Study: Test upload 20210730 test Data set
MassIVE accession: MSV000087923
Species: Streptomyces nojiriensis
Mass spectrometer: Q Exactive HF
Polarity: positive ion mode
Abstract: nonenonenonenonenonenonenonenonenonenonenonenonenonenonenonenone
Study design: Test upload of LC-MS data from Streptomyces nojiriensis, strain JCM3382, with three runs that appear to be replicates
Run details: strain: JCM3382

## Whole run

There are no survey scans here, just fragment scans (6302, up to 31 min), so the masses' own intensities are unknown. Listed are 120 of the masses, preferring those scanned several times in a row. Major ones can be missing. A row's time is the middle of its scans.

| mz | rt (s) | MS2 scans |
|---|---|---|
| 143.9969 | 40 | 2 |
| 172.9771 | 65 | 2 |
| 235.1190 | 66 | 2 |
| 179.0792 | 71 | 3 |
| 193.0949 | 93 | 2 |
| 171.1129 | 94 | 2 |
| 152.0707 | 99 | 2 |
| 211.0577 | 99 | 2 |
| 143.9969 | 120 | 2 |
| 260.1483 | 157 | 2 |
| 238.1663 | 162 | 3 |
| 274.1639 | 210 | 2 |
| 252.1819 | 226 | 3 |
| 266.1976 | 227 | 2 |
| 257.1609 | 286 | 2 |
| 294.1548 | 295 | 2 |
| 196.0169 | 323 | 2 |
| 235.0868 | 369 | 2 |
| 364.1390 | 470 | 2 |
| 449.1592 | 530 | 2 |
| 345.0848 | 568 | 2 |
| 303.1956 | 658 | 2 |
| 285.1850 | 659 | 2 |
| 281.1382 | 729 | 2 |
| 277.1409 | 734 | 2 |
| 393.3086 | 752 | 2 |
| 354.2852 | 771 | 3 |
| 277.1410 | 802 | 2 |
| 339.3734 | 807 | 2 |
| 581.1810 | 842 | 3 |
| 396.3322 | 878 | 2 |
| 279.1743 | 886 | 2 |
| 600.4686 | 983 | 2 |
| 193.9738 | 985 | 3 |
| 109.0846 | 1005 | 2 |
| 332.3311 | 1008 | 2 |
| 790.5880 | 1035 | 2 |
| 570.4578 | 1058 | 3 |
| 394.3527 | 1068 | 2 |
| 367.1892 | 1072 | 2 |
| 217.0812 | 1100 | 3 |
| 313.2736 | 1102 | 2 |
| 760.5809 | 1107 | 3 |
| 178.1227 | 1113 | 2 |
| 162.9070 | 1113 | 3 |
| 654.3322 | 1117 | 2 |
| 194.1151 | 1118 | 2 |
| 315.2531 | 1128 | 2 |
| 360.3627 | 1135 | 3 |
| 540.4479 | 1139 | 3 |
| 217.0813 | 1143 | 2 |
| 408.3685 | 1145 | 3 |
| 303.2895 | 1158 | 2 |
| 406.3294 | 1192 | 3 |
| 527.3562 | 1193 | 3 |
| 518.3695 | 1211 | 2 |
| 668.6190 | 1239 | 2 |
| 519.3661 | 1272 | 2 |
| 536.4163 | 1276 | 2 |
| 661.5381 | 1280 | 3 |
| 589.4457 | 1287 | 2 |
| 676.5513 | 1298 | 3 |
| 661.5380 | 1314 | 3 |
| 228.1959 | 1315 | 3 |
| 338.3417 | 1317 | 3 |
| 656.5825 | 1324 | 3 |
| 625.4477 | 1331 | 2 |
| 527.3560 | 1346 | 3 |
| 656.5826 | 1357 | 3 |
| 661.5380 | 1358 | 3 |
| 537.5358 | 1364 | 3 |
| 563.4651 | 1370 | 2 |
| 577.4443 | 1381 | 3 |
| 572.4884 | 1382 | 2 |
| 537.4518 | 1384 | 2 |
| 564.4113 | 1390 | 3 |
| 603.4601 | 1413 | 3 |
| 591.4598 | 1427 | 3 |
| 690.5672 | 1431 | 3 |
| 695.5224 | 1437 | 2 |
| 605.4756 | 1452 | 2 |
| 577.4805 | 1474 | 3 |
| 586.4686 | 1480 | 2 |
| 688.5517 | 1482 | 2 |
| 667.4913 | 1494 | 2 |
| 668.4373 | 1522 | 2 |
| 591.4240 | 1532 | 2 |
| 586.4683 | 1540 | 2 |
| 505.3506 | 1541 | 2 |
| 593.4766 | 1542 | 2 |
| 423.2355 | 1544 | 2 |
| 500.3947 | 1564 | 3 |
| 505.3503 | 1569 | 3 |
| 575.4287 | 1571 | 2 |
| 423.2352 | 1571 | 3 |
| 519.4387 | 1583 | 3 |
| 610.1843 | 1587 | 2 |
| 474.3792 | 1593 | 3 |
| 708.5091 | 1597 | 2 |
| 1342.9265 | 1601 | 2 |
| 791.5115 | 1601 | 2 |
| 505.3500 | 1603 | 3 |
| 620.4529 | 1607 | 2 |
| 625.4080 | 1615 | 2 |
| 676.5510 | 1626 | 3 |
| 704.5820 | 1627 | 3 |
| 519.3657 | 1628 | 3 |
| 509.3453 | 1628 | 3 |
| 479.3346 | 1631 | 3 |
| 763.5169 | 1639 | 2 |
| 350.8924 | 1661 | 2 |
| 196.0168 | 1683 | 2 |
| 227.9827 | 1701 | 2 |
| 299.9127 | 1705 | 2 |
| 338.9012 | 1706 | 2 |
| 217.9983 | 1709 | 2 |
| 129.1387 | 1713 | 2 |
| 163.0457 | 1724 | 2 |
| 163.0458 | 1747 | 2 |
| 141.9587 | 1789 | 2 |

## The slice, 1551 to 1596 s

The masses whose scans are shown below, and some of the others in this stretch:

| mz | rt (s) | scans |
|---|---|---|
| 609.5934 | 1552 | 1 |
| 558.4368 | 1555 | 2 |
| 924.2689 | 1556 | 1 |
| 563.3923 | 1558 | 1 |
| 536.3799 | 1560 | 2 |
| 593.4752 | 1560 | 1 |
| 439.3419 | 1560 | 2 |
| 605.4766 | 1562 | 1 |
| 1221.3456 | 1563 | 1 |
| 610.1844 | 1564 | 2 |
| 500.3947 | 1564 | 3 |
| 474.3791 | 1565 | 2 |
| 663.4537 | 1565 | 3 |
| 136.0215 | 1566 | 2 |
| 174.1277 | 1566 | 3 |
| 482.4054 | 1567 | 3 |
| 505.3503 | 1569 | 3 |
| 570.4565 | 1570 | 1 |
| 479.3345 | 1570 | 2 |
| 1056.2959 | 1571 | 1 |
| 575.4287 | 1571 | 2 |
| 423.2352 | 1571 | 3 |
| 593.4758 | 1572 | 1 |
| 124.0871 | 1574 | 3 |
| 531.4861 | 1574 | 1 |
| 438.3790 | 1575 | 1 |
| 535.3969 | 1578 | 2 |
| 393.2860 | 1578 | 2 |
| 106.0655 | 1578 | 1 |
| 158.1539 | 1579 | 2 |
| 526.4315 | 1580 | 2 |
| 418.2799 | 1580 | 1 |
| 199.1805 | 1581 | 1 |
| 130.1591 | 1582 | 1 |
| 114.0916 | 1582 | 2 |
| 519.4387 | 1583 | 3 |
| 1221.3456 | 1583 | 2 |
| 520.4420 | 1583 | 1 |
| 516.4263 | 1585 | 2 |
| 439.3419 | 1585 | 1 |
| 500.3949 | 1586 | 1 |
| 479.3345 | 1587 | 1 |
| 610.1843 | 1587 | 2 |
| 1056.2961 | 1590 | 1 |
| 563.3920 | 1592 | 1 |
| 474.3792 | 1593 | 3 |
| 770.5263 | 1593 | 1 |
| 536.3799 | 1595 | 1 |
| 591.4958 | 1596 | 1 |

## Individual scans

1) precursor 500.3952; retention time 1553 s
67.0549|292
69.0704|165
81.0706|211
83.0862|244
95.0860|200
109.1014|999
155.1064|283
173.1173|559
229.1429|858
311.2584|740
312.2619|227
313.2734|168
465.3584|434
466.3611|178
C28H54NO6+; most likely C28H50O6 as [M+NH4]+. No structure assigned. (p = 0.94).
Peak assignments:
465.3584 C28H49O5+
313.2734 C19H37O3+
311.2584 C19H35O3+
173.1173 C9H17O3+
155.1064 C9H15O2+
109.1014 C8H13+
95.0860 C7H11+
83.0862 C6H11+
81.0706 C6H9+
69.0704 C5H9+
67.0549 C5H7+

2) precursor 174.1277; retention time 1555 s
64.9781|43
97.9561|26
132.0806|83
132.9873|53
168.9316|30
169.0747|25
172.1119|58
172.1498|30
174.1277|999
C12H16N+; most likely C12H15N as [M+H]+. No structure assigned.

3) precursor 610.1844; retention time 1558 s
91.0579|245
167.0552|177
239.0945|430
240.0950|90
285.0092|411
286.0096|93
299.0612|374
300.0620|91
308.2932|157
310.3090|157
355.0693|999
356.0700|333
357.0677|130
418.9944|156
Reads as siloxane background ion. (p = 0.95)

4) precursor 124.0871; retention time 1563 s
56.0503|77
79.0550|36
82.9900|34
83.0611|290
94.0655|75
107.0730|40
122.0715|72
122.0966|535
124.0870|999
Composition C6H10N3+; not identified further.

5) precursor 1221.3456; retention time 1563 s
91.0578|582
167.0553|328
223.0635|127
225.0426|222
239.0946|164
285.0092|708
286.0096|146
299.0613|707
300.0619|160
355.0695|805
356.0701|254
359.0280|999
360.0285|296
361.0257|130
Reads as siloxane background ion. (p = 0.95)

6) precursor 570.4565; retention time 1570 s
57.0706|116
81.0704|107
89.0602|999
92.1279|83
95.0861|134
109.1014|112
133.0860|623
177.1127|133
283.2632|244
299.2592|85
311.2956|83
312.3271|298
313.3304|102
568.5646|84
Small ions: 133.0860 C6H13O3+, 109.1014 C8H13+, 95.0861 C7H11+, 89.0602 C4H9O2+, 81.0704 C6H9+. Commonly read as 133.0860 (polyethylene glycol unit), 89.0602 (polyethylene glycol unit), though other structures fit.

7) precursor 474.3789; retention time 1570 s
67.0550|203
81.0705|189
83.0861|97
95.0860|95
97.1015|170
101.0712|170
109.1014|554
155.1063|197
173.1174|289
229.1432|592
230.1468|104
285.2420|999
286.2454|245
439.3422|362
Composition C26H52NO6+; not identified further. (p = 1.00).
Peak assignments:
439.3422 C26H47O5+
229.1432 C12H21O4+
173.1174 C9H17O3+
155.1063 C9H15O2+
109.1014 C8H13+
97.1015 C7H13+
95.0860 C7H11+
83.0861 C6H11+
81.0705 C6H9+
67.0550 C5H7+

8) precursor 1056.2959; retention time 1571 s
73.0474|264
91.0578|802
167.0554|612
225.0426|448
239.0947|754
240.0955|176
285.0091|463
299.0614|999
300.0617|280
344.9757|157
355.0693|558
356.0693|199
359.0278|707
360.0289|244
Reads as siloxane background ion. (p = 0.95)

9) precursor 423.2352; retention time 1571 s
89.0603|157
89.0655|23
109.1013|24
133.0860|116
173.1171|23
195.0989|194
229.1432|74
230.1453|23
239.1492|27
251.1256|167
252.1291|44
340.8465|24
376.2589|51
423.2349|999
Small ions: 133.0860 C6H13O3+, 109.1013 C8H13+, 89.0603 C4H9O2+. Commonly read as 133.0860 (polyethylene glycol unit), 89.0603 (polyethylene glycol unit), though other structures fit.

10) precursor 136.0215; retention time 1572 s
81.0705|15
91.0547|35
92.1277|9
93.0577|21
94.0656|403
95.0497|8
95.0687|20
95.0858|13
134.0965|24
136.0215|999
Best ion formula, uncertain: C7H6NS+. This spectrum alone may not be enough to confirm it.

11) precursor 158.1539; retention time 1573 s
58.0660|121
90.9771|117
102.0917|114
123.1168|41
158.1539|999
C9H20NO+; most likely C9H19NO as [M+H]+. No structure assigned. (p = 0.92).
Peak assignments:
158.1539 C9H20NO+ (precursor)
123.1168 C9H15+
102.0917 C5H12NO+
58.0660 C3H8N+
Candidates for C9H19NO [M+H]+, with the chance of each:
2,2,6,6-Tetramethyl-4-piperidinol, CC1(C)CC(O)CC(C)(C)N1: 37%
none of these: 63%

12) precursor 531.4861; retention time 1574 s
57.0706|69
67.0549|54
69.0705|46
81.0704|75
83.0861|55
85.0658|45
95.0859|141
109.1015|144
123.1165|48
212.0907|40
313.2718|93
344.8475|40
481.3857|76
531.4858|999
Small ions: 109.1015 C8H13+, 95.0859 C7H11+, 83.0861 C6H11+, 81.0704 C6H9+.

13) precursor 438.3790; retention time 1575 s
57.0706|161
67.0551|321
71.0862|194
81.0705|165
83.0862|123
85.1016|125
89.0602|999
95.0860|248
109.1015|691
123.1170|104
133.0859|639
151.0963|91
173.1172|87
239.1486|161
Best ion formula, uncertain: C23H52NO6+. This spectrum alone may not be enough to confirm it. (p = 0.72).
Peak assignments:
239.1486 C10H23O6+
173.1172 C9H17O3+
151.0963 C6H15O4+
123.1170 C9H15+
109.1015 C8H13+
95.0860 C7H11+
85.1016 C6H13+
83.0862 C6H11+
81.0705 C6H9+
71.0862 C5H11+
67.0551 C5H7+
57.0706 C4H9+
Candidates for C23H48O6 [M+NH4]+, with the chance of each:
2-[2-[2-[2-(2-tridecoxyethoxy)ethoxy]ethoxy]ethoxy]ethanol, CCCCCCCCCCCCCOCCOCCOCCOCCOCCO: 22%
none of these: 78%

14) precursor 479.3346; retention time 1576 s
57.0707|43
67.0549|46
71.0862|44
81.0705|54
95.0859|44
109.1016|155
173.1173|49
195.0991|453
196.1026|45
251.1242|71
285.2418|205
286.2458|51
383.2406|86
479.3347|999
C26H48NaO6+; most likely C26H48O6 as [M+Na]+. No structure assigned. (p = 0.95).
Peak assignments:
479.3347 C26H48NaO6+ (precursor)
383.2406 C19H36NaO6+
195.0991 C9H16NaO3+
173.1173 C9H17O3+
109.1016 C8H13+
95.0859 C7H11+
81.0705 C6H9+
71.0862 C5H11+
67.0549 C5H7+
57.0707 C4H9+

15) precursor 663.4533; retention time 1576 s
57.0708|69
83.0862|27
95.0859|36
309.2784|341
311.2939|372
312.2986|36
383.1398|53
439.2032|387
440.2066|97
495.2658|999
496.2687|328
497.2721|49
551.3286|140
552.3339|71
Best ion formula, uncertain: C42H64O4P+. (p = 0.60).
Peak assignments:
551.3286 C34H48O4P+
495.2658 C30H40O4P+
439.2032 C26H32O4P+
57.0708 C4H9+
Candidates for C42H63O4P [M+H]+, with the chance of each:
Tris(2,4-di-tert-butylphenyl)phosphate, CC(C)(C)c1ccc(OP(=O)(Oc2ccc(C(C)(C)C)cc2C(C)(C)C)Oc2ccc(C(C)(C)C)cc2C(C)(C)C)c(C(C)(C)C)c1: 10%
none of these: 90%

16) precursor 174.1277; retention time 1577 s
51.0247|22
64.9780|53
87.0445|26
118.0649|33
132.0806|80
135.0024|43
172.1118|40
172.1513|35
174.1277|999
C12H16N+; most likely C12H15N as [M+H]+. No structure assigned.

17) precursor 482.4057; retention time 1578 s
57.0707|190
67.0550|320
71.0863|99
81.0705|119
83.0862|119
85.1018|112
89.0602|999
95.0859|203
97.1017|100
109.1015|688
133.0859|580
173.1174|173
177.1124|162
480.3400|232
Best ion formula, uncertain: C25H56NO7+. This spectrum alone may not be enough to confirm it. (p = 0.75).
Peak assignments:
173.1174 C9H17O3+
109.1015 C8H13+
97.1017 C7H13+
95.0859 C7H11+
85.1018 C6H13+
83.0862 C6H11+
81.0705 C6H9+
71.0863 C5H11+
67.0550 C5H7+
57.0707 C4H9+
Candidates for C25H52O7 [M+NH4]+, with the chance of each:
CCCCCCCCCCCCCOCCOCCOCCOCCOCCOCCO: 24%
none of these: 76%

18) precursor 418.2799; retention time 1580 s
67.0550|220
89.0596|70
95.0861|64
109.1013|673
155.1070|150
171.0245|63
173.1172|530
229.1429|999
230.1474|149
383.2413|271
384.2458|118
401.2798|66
Composition C21H40NO7+; not identified further. (p = 0.99).
Peak assignments:
173.1172 C9H17O3+
155.1070 C9H15O2+
109.1013 C8H13+
95.0861 C7H11+
89.0596 C4H9O2+
67.0550 C5H7+

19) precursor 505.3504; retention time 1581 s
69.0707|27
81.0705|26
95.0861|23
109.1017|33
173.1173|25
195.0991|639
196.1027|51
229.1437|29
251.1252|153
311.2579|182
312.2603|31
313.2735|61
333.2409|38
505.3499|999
C28H50NaO6+; most likely C28H50O6 as [M+Na]+. No structure assigned. (p = 0.76).
Peak assignments:
505.3499 C28H50NaO6+ (precursor)
333.2409 C19H34NaO3+
313.2735 C19H37O3+
311.2579 C19H35O3+
251.1252 C12H20NaO4+
229.1437 C12H21O4+
195.0991 C9H16NaO3+
109.1017 C8H13+
81.0705 C6H9+
69.0707 C5H9+

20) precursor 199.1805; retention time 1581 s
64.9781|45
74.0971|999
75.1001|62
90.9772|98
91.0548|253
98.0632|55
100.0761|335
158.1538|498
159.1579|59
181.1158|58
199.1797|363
Composition C11H23N2O+; not identified further. (p = 0.99).
Peak assignments:
199.1797 C11H23N2O+ (precursor)
158.1538 C9H20NO+
100.0761 C5H10NO+
91.0548 C7H7+
74.0971 C4H12N+

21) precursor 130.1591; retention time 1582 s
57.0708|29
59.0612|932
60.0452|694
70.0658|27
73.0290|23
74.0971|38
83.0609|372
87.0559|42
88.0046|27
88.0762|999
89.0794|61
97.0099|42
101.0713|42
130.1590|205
Best ion formula, uncertain: C8H20N+. Some main peaks are unassigned, so the spectrum may be mixed.

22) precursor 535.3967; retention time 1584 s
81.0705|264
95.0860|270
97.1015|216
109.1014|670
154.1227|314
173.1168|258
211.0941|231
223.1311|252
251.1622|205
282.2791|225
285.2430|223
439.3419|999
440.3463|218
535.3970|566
Small ions: 154.1227 C9H16NO+, 109.1014 C8H13+, 97.1015 C7H13+, 95.0860 C7H11+.

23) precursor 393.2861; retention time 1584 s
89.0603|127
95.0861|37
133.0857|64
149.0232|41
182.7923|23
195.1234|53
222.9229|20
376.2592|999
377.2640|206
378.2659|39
Best ion formula, uncertain: C21H37N4O3+. (p = 0.64).
Peak assignments:
376.2592 C21H34N3O3+
149.0232 C8H5O3+
Candidates for C21H33N3O3 [M+NH4]+, with the chance of each:
CC(C)(C)C(=O)Nc1cc(NC(=O)C(C)(C)C)cc(NC(=O)C(C)(C)C)c1: 25%
none of these: 75%

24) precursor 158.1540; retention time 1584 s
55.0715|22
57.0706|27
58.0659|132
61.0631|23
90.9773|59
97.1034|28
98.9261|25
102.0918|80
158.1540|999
C9H20NO+; most likely C9H19NO as [M+H]+. No structure assigned. A better scan would help confirm this. (p = 0.86).
Peak assignments:
158.1540 C9H20NO+ (precursor)
102.0918 C5H12NO+
58.0659 C3H8N+
57.0706 C4H9+
Candidates for C9H19NO [M+H]+, with the chance of each:
2,2,6,6-Tetramethyl-4-piperidinol, CC1(C)CC(O)CC(C)(C)N1: 34%
none of these: 66%

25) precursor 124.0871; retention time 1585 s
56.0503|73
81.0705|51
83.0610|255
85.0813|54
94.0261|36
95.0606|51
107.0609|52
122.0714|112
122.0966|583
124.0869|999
Composition C6H10N3+; not identified further.

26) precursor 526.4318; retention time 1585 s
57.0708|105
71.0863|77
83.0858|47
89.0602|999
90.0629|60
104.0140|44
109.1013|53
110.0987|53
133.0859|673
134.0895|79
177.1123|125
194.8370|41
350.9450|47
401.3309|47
C27H60NO8+; most likely C27H56O8 as [M+NH4]+. No structure assigned. (p = 0.92).
Peak assignments:
109.1013 C8H13+
83.0858 C6H11+
71.0863 C5H11+
57.0708 C4H9+
Candidates for C27H56O8 [M+NH4]+, with the chance of each:
CCCCCCCCCCCCCOCCOCCOCCOCCOCCOCCOCCO: 19%
CCCCCCCCCCCC(C)OCCOCCOCCOCCOCCOCCOCCO (in silico): 10%
none of these: 71%

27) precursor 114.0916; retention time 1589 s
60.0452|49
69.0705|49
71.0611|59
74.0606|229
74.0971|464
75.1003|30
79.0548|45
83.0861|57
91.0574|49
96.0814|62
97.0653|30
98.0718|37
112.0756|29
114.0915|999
Best ion formula, uncertain: C6H12NO+. (p = 0.84).
Peak assignments:
114.0915 C6H12NO+ (precursor)
97.0653 C6H9O+
96.0814 C6H10N+
79.0548 C6H7+
74.0606 C3H8NO+
69.0705 C5H9+
60.0452 C2H6NO+

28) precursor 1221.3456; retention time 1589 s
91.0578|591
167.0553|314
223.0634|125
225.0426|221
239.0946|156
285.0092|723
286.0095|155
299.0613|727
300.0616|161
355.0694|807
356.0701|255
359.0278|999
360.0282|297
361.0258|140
Reads as siloxane background ion. (p = 0.95)

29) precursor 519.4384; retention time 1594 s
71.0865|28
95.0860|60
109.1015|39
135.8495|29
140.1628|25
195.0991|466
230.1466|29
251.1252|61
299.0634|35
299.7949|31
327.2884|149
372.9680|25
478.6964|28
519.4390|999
Small ions: 109.1015 C8H13+, 95.0860 C7H11+.

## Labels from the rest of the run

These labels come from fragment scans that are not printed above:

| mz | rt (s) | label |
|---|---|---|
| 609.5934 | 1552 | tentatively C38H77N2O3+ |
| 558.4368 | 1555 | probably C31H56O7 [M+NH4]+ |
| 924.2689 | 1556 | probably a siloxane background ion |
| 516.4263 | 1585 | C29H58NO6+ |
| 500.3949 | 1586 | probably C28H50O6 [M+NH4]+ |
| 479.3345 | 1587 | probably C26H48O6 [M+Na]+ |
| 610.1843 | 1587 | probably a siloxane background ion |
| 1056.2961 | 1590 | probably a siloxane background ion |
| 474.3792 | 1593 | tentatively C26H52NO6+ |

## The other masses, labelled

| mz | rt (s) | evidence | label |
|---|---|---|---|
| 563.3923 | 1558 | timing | probably [M+Na]+ of the molecule that gives 558.4368 (C31H56O7) |
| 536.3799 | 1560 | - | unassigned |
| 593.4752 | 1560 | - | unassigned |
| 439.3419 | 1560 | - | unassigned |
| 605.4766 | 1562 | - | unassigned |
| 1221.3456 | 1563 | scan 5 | probably a siloxane background ion |
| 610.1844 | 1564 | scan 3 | probably a siloxane background ion |
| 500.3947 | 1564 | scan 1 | probably C28H50O6 [M+NH4]+ |
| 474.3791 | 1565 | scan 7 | C26H52NO6+ |
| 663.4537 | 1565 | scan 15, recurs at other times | tentatively C42H64O4P+ (perhaps background, or a peak's tail) |
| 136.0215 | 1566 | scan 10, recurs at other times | tentatively C7H6NS+ (perhaps background, or a peak's tail) |
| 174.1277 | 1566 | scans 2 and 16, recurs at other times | probably C12H15N [M+H]+ (perhaps background, or a peak's tail) |
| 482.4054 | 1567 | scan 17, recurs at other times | tentatively C25H56NO7+ (perhaps background, or a peak's tail) |
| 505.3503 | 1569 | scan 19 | probably C28H50O6 [M+Na]+ |
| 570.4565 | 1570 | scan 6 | unassigned |
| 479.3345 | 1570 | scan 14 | probably C26H48O6 [M+Na]+ |
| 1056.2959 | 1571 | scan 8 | probably a siloxane background ion |
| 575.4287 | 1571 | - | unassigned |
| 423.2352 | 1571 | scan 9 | unassigned |
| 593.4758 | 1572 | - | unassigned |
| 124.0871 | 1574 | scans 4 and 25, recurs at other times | probably C6H10N3+ (perhaps background, or a peak's tail) |
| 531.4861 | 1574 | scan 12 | unassigned |
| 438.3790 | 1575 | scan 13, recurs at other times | tentatively C23H52NO6+ (perhaps background, or a peak's tail) |
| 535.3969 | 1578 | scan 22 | unassigned |
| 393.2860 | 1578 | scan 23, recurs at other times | tentatively C21H37N4O3+ (perhaps background, or a peak's tail) |
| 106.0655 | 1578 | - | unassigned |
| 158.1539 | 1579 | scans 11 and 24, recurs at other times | probably C9H19NO [M+H]+ (perhaps background, or a peak's tail) |
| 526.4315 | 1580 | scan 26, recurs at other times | probably C27H56O8 [M+NH4]+ (perhaps background, or a peak's tail) |
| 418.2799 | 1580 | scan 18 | C21H40NO7+ |
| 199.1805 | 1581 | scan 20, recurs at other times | C11H23N2O+ (perhaps background, or a peak's tail) |
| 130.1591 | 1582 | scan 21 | tentatively C8H20N+ (the spectrum may be mixed) |
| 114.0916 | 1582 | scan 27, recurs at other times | tentatively C6H12NO+ (perhaps background, or a peak's tail) |
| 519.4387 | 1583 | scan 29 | unassigned |
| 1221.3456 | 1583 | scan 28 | probably a siloxane background ion |
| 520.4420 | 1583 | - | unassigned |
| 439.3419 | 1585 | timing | probably [M+H-H2O]+ of the molecule that gives 479.3345 (C26H48O6) |
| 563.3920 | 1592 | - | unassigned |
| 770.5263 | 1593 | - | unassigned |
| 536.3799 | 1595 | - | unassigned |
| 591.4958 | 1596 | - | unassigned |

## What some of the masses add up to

- At 1555 s, 2 masses probably come from one molecule, C31H56O7: 558.4368 [M+NH4]+ and 563.3923 [M+Na]+.
- At 1587 s, 2 masses probably come from one molecule, C26H48O6: 479.3345 [M+Na]+ and 439.3419 [M+H-H2O]+.